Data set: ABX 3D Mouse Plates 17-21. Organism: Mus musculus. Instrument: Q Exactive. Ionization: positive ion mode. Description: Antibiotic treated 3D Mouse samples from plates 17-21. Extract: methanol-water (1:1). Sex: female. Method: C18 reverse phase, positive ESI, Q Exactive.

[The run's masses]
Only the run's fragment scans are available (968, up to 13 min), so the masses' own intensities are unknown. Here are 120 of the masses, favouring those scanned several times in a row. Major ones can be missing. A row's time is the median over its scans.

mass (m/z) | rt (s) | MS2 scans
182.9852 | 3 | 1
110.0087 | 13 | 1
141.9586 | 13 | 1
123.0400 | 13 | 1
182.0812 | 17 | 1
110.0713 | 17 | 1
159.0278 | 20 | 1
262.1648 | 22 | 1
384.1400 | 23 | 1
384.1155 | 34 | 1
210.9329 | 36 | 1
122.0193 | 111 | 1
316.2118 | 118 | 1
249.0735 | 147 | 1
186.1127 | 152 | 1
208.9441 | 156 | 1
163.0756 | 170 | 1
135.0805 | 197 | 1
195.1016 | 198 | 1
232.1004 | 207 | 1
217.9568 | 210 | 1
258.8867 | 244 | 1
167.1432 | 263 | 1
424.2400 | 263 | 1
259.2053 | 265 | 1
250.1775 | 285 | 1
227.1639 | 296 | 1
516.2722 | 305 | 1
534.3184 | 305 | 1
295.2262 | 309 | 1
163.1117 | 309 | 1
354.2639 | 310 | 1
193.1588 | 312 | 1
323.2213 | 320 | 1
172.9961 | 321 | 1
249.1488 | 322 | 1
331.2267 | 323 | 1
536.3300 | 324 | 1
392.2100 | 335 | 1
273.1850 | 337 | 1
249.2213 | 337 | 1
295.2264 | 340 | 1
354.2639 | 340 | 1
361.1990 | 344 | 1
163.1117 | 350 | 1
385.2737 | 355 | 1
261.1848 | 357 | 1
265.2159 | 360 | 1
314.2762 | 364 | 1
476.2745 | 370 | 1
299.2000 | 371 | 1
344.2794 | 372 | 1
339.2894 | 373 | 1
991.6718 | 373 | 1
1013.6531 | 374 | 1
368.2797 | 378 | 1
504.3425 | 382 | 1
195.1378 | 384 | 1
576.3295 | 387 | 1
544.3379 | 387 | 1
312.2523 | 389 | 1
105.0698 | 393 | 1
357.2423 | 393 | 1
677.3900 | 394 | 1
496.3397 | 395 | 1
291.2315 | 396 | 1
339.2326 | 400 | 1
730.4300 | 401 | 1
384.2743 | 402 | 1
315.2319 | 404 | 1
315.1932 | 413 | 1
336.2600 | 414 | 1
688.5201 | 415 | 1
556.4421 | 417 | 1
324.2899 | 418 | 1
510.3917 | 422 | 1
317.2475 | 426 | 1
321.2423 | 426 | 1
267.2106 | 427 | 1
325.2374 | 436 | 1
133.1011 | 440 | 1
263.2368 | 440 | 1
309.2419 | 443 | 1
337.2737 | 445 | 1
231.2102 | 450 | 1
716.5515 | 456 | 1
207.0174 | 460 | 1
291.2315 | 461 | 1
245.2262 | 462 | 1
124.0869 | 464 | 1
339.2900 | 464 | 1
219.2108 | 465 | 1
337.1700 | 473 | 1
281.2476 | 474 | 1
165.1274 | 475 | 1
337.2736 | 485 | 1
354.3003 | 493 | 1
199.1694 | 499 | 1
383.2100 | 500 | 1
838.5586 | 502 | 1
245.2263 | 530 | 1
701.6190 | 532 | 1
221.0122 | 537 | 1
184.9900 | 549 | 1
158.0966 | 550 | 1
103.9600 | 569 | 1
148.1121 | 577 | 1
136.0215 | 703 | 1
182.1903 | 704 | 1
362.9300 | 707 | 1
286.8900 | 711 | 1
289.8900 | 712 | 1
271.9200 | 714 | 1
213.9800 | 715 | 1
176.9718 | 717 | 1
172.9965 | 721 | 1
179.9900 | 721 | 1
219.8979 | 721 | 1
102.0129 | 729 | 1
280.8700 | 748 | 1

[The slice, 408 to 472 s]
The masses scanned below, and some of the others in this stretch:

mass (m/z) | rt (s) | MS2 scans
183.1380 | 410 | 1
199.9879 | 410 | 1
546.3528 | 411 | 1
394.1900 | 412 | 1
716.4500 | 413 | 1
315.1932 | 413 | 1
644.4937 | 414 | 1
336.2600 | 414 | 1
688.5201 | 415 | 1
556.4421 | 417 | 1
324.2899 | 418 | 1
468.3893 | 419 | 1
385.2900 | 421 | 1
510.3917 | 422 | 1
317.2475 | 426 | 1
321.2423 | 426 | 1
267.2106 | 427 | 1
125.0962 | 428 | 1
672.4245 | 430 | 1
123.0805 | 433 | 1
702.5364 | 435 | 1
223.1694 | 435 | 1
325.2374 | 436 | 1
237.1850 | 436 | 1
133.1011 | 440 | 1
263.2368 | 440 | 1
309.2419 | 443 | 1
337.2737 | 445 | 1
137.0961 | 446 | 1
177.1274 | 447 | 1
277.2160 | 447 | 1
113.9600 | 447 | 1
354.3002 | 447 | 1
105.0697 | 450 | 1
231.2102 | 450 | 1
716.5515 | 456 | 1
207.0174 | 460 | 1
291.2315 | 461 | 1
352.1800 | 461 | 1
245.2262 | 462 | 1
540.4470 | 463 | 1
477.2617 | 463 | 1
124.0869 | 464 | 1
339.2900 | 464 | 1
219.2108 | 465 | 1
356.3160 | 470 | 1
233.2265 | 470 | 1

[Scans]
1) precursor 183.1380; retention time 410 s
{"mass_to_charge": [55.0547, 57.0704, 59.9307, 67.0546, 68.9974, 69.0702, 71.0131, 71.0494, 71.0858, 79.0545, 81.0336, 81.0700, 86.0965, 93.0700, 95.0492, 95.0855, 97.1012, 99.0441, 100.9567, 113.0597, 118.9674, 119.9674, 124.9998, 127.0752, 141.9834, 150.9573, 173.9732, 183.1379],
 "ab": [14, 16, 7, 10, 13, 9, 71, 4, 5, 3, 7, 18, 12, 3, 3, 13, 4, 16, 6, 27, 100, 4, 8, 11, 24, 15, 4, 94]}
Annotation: Mass differences fit C4H8 to 127.0752. By mass alone: 127.0752 C7H11O2+, 113.0597 C6H9O2+, 99.0441 C5H7O2+, 95.0855 C7H11+, 81.0700 C6H9+, 81.0336 C5H5O+, 71.0131 C3H3O2+, 69.0702 C5H9+, 67.0546 C5H7+, 57.0704 C4H9+, 55.0547 C4H7+.

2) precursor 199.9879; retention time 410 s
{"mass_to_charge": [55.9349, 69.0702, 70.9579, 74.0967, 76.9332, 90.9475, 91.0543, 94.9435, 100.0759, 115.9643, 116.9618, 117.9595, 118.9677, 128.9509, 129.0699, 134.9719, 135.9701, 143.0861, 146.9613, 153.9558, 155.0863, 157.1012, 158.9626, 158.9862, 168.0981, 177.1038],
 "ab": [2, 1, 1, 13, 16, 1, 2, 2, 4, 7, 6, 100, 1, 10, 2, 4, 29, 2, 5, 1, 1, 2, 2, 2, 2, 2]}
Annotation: Likely inorganic or metal-containing ion. Estimated probability 0.80.

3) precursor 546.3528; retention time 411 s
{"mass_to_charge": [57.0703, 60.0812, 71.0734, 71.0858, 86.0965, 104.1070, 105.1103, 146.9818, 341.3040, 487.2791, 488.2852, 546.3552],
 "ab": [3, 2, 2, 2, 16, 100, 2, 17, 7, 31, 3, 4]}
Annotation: Likely formula C26H54NO7P ([M+Na]+, ion C26H54NNaO7P+). Estimated probability 0.99. Likely class: Glycerophospholipids.
Annotated peaks:
- 86.0965: C5H12N+
- 104.1070: C5H14NO+
- 146.9818: C2H5NaO4P+
- 341.3040: C21H41O3+
- 487.2791: C23H45NaO7P+
- 546.3552: precursor

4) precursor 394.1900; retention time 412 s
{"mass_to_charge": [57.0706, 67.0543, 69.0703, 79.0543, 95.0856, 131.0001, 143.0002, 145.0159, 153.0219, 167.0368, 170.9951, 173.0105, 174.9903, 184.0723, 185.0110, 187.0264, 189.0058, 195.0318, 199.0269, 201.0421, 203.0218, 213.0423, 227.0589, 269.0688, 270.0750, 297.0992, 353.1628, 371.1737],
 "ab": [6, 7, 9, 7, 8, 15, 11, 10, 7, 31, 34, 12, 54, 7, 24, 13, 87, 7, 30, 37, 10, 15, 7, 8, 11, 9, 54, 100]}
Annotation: By mass alone: 95.0856 C7H11+, 79.0543 C6H7+, 69.0703 C5H9+, 67.0543 C5H7+.

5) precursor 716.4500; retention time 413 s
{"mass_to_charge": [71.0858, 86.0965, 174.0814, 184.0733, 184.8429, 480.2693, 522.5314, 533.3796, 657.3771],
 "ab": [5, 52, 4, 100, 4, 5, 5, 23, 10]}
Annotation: Mass differences fit C3H9N to 657.3771. By mass alone: 86.0965 C5H12N+, 71.0858 C5H11+.

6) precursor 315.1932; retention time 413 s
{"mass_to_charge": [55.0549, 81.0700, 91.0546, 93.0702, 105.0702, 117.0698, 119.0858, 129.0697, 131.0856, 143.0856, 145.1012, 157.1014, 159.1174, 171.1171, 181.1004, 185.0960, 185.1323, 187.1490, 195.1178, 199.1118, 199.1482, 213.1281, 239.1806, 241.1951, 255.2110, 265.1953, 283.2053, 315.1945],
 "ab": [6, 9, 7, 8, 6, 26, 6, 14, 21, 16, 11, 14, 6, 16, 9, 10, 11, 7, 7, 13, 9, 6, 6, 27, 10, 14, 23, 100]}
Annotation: Tentative composition C18H28NaO3+. This ion alone may not settle the call. Estimated probability 0.68.
Annotated peaks:
- 55.0549: C4H7+
- 81.0700: C6H9+
- 91.0546: C7H7+
- 93.0702: C7H9+
- 105.0702: C8H9+
- 117.0698: C9H9+
- 119.0858: C9H11+
- 129.0697: C10H9+
- 131.0856: C10H11+
- 143.0856: C11H11+
- 145.1012: C11H13+
- 157.1014: C12H13+
- 159.1174: C12H15+
- 171.1171: C13H15+
- 185.1323: C14H17+
- 187.1490: C14H19+
- 195.1178: C15H15+
- 199.1482: C15H19+
- 213.1281: C15H17O+
- 241.1951: C18H25+
- 315.1945: precursor

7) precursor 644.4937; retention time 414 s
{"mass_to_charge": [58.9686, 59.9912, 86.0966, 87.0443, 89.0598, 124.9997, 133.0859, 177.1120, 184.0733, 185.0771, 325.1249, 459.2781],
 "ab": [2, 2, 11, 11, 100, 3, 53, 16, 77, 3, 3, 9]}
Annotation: By mass alone: 133.0859 C6H13O3+, 89.0598 C4H9O2+, 87.0443 C4H7O2+, 86.0966 C5H12N+.

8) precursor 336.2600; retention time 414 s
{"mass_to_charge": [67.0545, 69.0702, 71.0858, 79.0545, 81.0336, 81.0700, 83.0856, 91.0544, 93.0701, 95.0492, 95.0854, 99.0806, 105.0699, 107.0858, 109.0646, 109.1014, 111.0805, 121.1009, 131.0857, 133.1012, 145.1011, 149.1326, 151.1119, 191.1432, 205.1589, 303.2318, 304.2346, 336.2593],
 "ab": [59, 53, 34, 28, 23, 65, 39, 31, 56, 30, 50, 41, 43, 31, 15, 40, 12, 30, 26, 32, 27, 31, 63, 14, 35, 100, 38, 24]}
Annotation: Tentative composition C21H35O3+. What was isolated is the M+1 isotope of that ion. Estimated probability 0.74.

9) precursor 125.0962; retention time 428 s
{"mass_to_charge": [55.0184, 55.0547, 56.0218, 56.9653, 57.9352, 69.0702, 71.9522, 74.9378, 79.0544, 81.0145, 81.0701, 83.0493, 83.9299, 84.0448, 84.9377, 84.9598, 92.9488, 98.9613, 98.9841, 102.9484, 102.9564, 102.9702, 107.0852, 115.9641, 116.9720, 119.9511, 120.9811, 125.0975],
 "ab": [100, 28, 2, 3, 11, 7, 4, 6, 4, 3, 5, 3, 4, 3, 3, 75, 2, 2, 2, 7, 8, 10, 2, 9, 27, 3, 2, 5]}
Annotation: The ion is C8H13O+. Estimated probability 0.99.
Annotated peaks:
- 55.0184: C3H3O+
- 55.0547: C4H7+
- 69.0702: C5H9+
- 81.0701: C6H9+
- 125.0975: precursor

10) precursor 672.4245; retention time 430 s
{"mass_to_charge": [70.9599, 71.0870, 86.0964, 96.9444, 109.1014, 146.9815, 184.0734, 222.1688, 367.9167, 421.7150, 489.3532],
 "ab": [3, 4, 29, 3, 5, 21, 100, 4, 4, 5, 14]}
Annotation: Tentative composition C33H64NNaO9P+. Estimated probability 0.63.
Annotated peaks:
- 86.0964: C5H12N+
- 109.1014: C8H13+
- 146.9815: C2H5NaO4P+

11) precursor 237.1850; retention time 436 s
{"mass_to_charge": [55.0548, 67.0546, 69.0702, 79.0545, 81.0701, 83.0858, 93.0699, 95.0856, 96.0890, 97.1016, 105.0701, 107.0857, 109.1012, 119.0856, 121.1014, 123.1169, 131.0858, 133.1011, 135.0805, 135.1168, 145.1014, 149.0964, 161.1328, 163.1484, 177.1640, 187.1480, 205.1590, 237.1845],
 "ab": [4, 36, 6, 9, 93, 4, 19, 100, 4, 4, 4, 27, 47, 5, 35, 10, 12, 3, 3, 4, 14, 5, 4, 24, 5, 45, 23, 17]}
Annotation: The ion is C15H25O2+. Estimated probability 1.00.
Annotated peaks:
- 67.0546: C5H7+
- 69.0702: C5H9+
- 79.0545: C6H7+
- 81.0701: C6H9+
- 83.0858: C6H11+
- 93.0699: C7H9+
- 95.0856: C7H11+
- 107.0857: C8H11+
- 109.1012: C8H13+
- 119.0856: C9H11+
- 121.1014: C9H13+
- 123.1169: C9H15+
- 135.1168: C10H15+
- 149.0964: C10H13O+
- 163.1484: C12H19+
- 177.1640: C13H21+
- 187.1480: C14H19+
- 205.1590: C14H21O+
- 237.1845: precursor

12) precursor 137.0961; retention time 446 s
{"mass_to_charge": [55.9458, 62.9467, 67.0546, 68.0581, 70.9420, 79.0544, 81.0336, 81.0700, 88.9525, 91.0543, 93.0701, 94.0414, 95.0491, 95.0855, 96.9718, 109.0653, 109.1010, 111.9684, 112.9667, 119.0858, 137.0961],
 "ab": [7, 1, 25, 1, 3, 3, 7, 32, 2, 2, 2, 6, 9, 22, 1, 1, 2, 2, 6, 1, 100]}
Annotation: The ion is C9H13O+. Estimated probability 1.00.
Annotated peaks:
- 67.0546: C5H7+
- 79.0544: C6H7+
- 81.0336: C5H5O+
- 81.0700: C6H9+
- 91.0543: C7H7+
- 93.0701: C7H9+
- 94.0414: C6H6O+•
- 95.0491: C6H7O+
- 95.0855: C7H11+
- 109.1010: C8H13+
- 137.0961: precursor

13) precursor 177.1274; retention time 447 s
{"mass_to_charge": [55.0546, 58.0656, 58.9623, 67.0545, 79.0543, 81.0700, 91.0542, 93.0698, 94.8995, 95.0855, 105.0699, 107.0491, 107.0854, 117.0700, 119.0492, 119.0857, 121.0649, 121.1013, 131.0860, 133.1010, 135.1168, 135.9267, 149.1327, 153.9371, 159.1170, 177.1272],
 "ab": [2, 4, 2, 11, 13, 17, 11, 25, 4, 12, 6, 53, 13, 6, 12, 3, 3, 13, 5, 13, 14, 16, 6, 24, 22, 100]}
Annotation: The ion is C12H17O+. Estimated probability 1.00.
Annotated peaks:
- 55.0546: C4H7+
- 67.0545: C5H7+
- 79.0543: C6H7+
- 81.0700: C6H9+
- 91.0542: C7H7+
- 93.0698: C7H9+
- 95.0855: C7H11+
- 105.0699: C8H9+
- 107.0491: C7H7O+
- 107.0854: C8H11+
- 117.0700: C9H9+
- 119.0492: C8H7O+
- 119.0857: C9H11+
- 121.0649: C8H9O+
- 121.1013: C9H13+
- 131.0860: C10H11+
- 133.1010: C10H13+
- 135.1168: C10H15+
- 149.1327: C11H17+
- 159.1170: C12H15+
- 177.1272: precursor

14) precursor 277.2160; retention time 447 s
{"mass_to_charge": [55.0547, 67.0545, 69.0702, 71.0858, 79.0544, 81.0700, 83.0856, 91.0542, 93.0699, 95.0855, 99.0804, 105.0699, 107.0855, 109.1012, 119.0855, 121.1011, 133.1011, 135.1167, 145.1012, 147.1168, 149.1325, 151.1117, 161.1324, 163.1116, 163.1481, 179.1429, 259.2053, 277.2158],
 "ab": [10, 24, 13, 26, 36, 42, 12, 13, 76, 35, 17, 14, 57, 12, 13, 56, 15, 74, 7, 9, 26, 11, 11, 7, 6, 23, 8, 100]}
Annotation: The ion is C18H29O2+. Estimated probability 1.00.
Annotated peaks:
- 55.0547: C4H7+
- 67.0545: C5H7+
- 69.0702: C5H9+
- 71.0858: C5H11+
- 79.0544: C6H7+
- 81.0700: C6H9+
- 83.0856: C6H11+
- 91.0542: C7H7+
- 93.0699: C7H9+
- 95.0855: C7H11+
- 99.0804: C6H11O+
- 105.0699: C8H9+
- 107.0855: C8H11+
- 109.1012: C8H13+
- 119.0855: C9H11+
- 121.1011: C9H13+
- 133.1011: C10H13+
- 135.1167: C10H15+
- 145.1012: C11H13+
- 147.1168: C11H15+
- 149.1325: C11H17+
- 151.1117: C10H15O+
- 161.1324: C12H17+
- 163.1116: C11H15O+
- 163.1481: C12H19+
- 179.1429: C12H19O+
- 259.2053: C18H27O+
- 277.2158: precursor

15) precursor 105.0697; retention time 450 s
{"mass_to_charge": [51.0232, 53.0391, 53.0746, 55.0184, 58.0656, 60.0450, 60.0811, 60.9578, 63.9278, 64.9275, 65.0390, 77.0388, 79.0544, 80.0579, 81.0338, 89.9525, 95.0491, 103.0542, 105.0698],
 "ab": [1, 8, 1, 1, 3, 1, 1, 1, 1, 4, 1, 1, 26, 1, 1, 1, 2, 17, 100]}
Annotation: The ion is C8H9+. Estimated probability 1.00.
Annotated peaks:
- 53.0391: C4H5+
- 79.0544: C6H7+
- 105.0698: precursor

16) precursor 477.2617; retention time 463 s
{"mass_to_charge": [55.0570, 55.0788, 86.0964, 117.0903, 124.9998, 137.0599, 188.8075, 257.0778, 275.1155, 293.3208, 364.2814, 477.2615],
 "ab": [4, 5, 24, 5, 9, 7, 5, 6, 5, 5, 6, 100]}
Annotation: By mass alone: 137.0599 C8H9O2+, 86.0964 C5H12N+.

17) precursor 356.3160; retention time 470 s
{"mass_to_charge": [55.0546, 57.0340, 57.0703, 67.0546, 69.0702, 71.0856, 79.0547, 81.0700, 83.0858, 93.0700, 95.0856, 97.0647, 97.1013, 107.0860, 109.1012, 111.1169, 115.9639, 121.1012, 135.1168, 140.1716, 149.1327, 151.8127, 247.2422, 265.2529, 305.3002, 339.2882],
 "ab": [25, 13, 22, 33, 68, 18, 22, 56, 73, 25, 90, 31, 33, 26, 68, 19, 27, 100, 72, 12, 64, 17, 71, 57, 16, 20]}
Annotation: Likely formula C21H38O3 ([M+NH4]+, ion C21H42NO3+). Estimated probability 0.92.
Annotated peaks:
- 55.0546: C4H7+
- 57.0340: C3H5O+
- 57.0703: C4H9+
- 67.0546: C5H7+
- 69.0702: C5H9+
- 71.0856: C5H11+
- 79.0547: C6H7+
- 81.0700: C6H9+
- 83.0858: C6H11+
- 93.0700: C7H9+
- 95.0856: C7H11+
- 97.0647: C6H9O+
- 97.1013: C7H13+
- 107.0860: C8H11+
- 109.1012: C8H13+
- 111.1169: C8H15+
- 121.1012: C9H13+
- 135.1168: C10H15+
- 149.1327: C11H17+
- 247.2422: C18H31+
- 265.2529: C18H33O+
- 339.2882: C21H39O3+
Possible structures for C21H38O3 [M+NH4]+ (probability):
- Glycidyl oleate, CCCCCCCCC=CCCCCCCCC(=O)OCC1CO1 (49%)
- none of these (51%)

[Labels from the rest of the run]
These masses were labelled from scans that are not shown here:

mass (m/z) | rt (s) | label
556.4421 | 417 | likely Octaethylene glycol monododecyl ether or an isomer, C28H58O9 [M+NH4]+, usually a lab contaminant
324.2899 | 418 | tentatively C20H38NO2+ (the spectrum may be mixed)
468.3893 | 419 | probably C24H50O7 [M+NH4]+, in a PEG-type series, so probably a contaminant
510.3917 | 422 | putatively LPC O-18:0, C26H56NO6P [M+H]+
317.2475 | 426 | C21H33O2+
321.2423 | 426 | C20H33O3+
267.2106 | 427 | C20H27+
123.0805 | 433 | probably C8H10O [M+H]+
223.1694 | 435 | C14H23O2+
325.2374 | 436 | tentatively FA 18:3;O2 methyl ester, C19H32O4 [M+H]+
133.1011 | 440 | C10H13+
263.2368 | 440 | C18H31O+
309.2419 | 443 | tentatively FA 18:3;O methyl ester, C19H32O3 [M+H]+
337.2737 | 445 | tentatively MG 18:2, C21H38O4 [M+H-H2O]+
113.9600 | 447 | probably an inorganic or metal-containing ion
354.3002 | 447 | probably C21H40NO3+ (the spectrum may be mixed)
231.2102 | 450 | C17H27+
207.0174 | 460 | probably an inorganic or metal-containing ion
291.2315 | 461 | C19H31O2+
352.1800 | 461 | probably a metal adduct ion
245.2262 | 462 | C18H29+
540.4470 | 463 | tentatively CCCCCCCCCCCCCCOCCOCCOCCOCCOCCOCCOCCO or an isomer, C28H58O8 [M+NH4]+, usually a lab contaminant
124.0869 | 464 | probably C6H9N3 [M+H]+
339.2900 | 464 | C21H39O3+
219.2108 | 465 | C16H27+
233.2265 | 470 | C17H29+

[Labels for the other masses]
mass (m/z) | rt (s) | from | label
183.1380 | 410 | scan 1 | unknown
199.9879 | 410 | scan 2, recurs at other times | probably an inorganic or metal-containing ion (perhaps background, or a peak's tail)
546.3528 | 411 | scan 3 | probably C26H54NO7P [M+Na]+
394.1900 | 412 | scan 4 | unknown
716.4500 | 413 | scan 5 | unknown
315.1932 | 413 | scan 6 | tentatively C18H28NaO3+
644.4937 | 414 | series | likely a PEG-type polymer or detergent, one of a series 44.026 Da apart in neutral mass
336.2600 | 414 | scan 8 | perhaps an isotope peak of C21H35O3+
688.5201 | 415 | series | likely a PEG-type polymer or detergent, one of a series 44.026 Da apart in neutral mass
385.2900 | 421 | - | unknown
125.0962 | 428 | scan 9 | C8H13O+
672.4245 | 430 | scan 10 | tentatively C33H64NNaO9P+
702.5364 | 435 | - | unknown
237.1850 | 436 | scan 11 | C15H25O2+
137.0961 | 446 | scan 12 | C9H13O+
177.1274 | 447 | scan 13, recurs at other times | C12H17O+ (perhaps background, or a peak's tail)
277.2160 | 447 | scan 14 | C18H29O2+
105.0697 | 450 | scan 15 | C8H9+
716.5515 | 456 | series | likely a PEG-type polymer or detergent, one of a series 44.026 Da apart in neutral mass
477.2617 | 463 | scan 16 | unknown
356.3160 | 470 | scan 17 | probably C21H38O3 [M+NH4]+